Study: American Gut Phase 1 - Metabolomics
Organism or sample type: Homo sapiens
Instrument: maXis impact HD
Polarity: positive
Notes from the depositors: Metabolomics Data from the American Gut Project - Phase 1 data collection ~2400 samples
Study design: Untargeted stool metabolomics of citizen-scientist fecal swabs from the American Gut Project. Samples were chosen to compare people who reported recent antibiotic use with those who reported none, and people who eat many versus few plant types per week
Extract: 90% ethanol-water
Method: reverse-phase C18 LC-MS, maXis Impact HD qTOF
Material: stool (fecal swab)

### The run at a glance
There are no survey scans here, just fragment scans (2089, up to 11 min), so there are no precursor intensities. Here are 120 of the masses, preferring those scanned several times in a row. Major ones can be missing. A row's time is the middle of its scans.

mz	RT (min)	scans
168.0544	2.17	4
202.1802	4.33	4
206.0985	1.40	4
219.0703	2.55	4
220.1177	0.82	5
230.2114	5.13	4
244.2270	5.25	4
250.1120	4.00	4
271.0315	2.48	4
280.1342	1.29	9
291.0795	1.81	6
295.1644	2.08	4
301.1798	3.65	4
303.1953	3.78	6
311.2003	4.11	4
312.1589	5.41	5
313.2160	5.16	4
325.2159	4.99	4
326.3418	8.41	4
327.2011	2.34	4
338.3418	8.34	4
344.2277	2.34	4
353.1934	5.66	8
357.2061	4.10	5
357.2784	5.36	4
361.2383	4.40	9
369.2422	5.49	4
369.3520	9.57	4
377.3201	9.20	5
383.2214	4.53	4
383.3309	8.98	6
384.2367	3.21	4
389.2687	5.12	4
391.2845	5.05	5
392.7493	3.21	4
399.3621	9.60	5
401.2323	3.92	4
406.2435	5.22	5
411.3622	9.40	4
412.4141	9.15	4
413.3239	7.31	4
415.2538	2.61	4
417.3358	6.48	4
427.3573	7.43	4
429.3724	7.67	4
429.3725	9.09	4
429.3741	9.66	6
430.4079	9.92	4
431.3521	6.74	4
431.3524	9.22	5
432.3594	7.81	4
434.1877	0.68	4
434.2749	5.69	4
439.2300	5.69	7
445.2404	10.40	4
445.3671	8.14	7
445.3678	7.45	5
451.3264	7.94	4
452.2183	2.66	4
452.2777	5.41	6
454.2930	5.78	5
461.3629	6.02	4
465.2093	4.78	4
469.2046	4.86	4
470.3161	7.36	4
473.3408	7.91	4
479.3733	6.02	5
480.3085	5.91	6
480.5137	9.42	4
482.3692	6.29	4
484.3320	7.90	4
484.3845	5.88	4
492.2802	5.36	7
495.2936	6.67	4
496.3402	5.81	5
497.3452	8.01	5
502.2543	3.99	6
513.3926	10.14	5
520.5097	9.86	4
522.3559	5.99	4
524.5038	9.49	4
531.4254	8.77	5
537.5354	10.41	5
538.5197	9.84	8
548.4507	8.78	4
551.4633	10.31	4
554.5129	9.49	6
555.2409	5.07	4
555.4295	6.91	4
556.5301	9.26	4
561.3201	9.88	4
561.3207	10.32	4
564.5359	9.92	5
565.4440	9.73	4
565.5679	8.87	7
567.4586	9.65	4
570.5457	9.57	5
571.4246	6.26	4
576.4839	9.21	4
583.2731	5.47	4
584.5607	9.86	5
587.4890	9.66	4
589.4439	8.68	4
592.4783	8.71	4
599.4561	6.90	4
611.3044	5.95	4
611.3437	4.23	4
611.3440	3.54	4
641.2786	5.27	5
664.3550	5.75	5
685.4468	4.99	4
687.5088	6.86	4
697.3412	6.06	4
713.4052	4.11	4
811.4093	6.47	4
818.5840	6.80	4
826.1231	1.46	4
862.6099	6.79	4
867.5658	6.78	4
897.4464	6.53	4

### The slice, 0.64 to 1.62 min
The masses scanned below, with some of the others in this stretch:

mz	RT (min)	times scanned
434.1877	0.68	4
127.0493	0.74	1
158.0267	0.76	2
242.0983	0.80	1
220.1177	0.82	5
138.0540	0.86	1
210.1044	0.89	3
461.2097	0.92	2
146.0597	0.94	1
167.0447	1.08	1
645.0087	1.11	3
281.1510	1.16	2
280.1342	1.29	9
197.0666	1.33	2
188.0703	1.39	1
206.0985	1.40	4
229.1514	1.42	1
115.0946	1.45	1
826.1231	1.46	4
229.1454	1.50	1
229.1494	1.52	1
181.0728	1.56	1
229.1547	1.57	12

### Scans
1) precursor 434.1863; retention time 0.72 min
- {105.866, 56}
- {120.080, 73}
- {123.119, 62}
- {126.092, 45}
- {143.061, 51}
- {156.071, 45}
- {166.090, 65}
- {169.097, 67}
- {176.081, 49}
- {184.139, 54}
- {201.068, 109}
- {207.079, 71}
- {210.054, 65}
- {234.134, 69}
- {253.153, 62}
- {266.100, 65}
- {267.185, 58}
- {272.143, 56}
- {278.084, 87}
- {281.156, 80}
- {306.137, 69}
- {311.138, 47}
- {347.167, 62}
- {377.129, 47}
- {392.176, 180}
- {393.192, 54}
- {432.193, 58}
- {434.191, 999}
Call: Mass differences fit C2H2O to 392.176. Fragments with one fitting formula: 126.092 C7H12NO+, 120.080 C8H10N+. Commonly read as 120.080 (phenylalanine immonium), though other structures fit.

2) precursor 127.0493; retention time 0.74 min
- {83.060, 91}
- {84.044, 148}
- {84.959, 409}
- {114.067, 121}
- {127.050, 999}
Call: Tentative composition C5H7N2O2+. A better scan would help confirm this.

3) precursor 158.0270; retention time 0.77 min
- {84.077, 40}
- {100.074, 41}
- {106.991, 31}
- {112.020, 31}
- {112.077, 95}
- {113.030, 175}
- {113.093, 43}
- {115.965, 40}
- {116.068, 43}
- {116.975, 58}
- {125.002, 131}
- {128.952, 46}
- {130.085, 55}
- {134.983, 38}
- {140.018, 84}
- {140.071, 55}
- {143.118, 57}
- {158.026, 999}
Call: Tentative composition C6H8NO2S+.

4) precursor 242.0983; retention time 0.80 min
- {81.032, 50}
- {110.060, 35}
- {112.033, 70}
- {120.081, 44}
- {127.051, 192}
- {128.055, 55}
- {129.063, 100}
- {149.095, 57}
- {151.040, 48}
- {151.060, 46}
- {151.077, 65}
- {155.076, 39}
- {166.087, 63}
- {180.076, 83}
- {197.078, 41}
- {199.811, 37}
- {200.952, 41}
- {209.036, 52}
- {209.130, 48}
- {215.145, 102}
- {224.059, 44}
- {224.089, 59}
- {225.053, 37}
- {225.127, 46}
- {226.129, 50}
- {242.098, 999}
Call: Ion formula C9H17NNaO5+; adduct and structure open. This ion alone may not settle the call.

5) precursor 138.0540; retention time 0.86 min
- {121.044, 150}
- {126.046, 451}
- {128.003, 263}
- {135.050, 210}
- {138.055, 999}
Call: Tentative composition C7H8NO2+. A better scan would help confirm this.

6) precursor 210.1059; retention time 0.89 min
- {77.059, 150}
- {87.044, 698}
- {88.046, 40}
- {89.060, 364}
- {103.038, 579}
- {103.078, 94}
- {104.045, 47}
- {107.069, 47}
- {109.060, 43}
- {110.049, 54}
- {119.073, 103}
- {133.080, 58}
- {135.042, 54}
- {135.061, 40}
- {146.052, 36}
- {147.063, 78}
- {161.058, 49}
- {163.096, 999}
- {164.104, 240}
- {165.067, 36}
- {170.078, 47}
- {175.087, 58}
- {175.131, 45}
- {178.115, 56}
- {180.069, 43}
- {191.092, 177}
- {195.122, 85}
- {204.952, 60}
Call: Fragments with one fitting formula: 103.038 C4H7O3+, 77.059 C3H9O2+.

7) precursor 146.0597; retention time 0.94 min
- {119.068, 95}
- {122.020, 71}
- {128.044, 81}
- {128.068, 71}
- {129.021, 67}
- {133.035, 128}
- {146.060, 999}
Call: Tentative composition C9H8NO+. A better scan would help confirm this.

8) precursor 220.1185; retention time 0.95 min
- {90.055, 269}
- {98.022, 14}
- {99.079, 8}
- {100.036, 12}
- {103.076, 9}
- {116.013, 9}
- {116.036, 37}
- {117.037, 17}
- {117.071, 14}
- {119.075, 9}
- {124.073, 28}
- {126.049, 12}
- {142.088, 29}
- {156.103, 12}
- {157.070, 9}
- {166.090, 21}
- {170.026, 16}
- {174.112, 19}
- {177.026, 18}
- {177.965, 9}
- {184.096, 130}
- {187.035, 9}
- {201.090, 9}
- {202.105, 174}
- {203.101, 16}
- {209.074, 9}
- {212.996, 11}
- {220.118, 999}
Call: Likely pantothenic acid, CC(C)(CO)C(O)C(=O)NCCC(=O)O (C9H17NO5, [M+H]+). Confidence 0.87. Class: Organooxygen compounds. A better scan would help confirm this.
Peak assignments: m/z 90.055 C3H8NO2+ (loss of C6H10O3); m/z 174.112 C8H16NO3+ (loss of CH2O2); m/z 184.096 C9H14NO3+ (loss of 2 H2O); m/z 220.118 precursor
Possible structures for C9H17NO5 [M+H]+ (probability): pantothenic acid, CC(C)(CO)C(O)C(=O)NCCC(=O)O: 87%; something else: 13%

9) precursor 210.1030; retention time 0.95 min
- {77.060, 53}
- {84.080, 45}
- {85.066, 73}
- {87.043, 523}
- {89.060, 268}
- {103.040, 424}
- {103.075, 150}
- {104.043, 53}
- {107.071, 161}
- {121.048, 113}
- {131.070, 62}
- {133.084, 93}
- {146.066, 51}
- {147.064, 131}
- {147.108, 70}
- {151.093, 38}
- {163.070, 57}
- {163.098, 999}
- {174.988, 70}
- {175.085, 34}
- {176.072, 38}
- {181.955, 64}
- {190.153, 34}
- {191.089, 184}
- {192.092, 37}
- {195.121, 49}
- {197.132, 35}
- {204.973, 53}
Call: Not annotated.

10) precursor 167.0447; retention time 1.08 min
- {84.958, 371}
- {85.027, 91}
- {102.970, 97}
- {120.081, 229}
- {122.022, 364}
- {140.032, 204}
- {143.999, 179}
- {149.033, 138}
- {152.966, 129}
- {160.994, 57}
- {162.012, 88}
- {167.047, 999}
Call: Mass differences fit H2O to 149.033.

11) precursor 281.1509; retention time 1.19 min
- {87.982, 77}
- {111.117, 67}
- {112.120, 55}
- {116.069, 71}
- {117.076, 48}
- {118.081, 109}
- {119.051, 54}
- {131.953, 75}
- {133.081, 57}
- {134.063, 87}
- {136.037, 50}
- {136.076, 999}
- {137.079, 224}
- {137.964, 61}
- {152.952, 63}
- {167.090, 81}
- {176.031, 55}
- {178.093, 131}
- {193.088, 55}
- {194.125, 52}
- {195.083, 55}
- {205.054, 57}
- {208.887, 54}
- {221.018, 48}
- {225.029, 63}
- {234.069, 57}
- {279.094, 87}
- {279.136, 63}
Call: Likely formula C14H20N2O4 ([M+H]+, ion C14H21N2O4+). A better scan would help confirm this. Confidence 0.88.
Peak assignments: m/z 111.117 C8H15+ (loss of C6H6N2O4); m/z 136.076 C8H10NO+ (loss of C6H11NO3)
Possible structures for C14H20N2O4 [M+H]+ (probability): Tyrosyl-Valine, CC(C)C(NC(=O)C(N)Cc1ccc(O)cc1)C(=O)O: 8%; CCCC(NC(=O)C(N)Cc1ccc(O)cc1)C(=O)O (in silico): 5%; something else: 87%

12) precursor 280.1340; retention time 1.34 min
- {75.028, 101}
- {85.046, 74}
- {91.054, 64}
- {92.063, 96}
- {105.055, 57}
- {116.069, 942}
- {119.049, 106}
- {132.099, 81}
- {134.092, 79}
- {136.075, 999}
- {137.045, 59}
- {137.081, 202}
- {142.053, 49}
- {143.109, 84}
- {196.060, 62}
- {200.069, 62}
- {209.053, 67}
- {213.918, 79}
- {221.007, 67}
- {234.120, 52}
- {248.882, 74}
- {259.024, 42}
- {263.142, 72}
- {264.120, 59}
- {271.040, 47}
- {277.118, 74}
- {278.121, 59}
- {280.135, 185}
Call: Likely formula C18H17NO2 ([M+H]+, ion C18H18NO2+). A better scan would help confirm this. Confidence 0.75.
Peak assignments: m/z 91.054 C7H7+ (loss of C11H11NO2); m/z 116.069 C5H10NO2+ (loss of C13H8); m/z 119.049 C8H7O+ (loss of C10H11NO); m/z 136.075 C8H10NO+ (loss of C10H8O); m/z 200.069 C12H10NO2+ (loss of C6H8); m/z 280.135 precursor

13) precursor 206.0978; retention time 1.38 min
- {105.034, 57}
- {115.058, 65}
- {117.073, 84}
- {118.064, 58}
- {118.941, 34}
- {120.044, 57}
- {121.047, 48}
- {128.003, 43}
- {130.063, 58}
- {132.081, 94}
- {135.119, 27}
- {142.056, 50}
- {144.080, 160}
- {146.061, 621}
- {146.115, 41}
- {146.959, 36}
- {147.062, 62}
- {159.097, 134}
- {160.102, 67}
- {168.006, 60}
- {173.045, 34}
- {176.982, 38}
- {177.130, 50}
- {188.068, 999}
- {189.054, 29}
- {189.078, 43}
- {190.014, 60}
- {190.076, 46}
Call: Tentative composition C15H12N+. May be an in-source fragment. Some main peaks are unassigned, so the spectrum may be mixed.

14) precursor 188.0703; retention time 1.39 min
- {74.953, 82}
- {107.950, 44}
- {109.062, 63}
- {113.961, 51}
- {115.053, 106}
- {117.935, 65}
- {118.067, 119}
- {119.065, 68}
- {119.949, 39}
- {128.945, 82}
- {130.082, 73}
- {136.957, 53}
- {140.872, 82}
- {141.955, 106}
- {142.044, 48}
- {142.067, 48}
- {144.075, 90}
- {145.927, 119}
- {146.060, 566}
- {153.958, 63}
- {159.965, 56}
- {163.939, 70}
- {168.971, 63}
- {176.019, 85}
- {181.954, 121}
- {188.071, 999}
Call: Ion formula C11H10NO2+; adduct and structure open.

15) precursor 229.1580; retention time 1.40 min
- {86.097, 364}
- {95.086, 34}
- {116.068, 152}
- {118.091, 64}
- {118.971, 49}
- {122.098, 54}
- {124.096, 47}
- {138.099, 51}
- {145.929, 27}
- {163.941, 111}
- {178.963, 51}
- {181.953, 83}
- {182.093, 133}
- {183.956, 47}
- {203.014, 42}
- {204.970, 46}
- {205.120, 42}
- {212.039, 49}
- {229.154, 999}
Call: Fragments with one fitting formula: 95.086 C7H11+.

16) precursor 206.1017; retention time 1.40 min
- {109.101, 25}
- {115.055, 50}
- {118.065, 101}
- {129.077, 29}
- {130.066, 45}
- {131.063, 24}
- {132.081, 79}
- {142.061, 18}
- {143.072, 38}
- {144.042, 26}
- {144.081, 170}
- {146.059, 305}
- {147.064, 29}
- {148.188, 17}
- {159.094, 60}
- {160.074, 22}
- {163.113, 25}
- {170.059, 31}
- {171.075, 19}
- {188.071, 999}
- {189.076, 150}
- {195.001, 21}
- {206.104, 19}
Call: Fragments with one fitting formula: 144.081 C10H10N+, 132.081 C9H10N+, 118.065 C8H8N+.

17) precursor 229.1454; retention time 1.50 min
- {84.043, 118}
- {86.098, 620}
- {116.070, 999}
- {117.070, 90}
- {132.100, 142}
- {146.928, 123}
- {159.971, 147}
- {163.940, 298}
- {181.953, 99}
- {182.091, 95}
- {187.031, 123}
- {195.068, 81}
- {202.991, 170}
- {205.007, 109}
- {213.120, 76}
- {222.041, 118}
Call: Unknown.

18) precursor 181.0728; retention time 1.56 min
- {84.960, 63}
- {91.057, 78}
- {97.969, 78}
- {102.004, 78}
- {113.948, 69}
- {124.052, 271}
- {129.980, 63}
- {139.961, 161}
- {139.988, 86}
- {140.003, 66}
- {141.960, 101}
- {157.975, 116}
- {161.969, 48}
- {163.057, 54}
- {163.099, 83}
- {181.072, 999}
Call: Ion formula C7H9N4O2+; adduct and structure open. A better scan would help confirm this.

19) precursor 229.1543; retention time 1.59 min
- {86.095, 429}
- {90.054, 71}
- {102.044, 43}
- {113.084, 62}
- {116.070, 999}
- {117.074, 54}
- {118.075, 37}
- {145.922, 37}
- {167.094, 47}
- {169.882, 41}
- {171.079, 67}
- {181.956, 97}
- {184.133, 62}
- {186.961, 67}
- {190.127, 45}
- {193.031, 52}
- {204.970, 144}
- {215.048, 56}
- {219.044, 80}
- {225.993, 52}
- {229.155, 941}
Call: Likely formula C11H20N2O3 ([M+H]+, ion C11H21N2O3+). Confidence 0.93. Class: Carboxylic acids and derivatives. A better scan would help confirm this.
Peak assignments: m/z 90.054 C3H8NO2+ (loss of C8H13NO); m/z 116.070 C5H10NO2+ (loss of C6H11NO); m/z 184.133 C10H18NO2+ (loss of CH3NO); m/z 229.155 precursor
Possible structures for C11H20N2O3 [M+H]+ (probability): H-Ile-Pro-OH, CCC(C)C(N)C(=O)N1CCCC1C(=O)O: 9%; Leucylproline, CC(C)CC(N)C(=O)N1CCCC1C(=O)O: 7%; something else: 84%

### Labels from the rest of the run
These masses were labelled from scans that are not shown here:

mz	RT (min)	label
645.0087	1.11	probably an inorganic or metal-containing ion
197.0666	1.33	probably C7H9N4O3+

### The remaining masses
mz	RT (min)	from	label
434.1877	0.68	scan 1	unknown
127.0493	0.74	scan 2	tentatively C5H7N2O2+
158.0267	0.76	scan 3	tentatively C6H8NO2S+
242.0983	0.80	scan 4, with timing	probably [M+Na]+ of the molecule that gives 220.1177 (likely pantothenic acid)
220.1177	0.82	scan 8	likely pantothenic acid, C9H17NO5 [M+H]+
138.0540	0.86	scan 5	tentatively C7H8NO2+
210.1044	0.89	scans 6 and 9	unknown
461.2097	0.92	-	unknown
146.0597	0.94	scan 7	tentatively C9H8NO+
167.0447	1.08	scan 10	unknown
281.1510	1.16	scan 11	probably C14H20N2O4 [M+H]+
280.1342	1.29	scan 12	probably C18H17NO2 [M+H]+
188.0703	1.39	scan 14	probably C11H10NO2+
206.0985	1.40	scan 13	tentatively C15H12N+ (the spectrum may be mixed)
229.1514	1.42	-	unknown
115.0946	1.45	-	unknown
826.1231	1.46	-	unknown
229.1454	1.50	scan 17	unknown
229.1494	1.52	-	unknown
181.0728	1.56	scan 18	probably C7H9N4O2+
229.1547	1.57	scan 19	probably C11H20N2O3 [M+H]+

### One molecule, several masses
- At 0.82 min, 2 masses probably come from one molecule, likely pantothenic acid (C9H17NO5): 220.1177 [M+H]+ and 242.0983 [M+Na]+.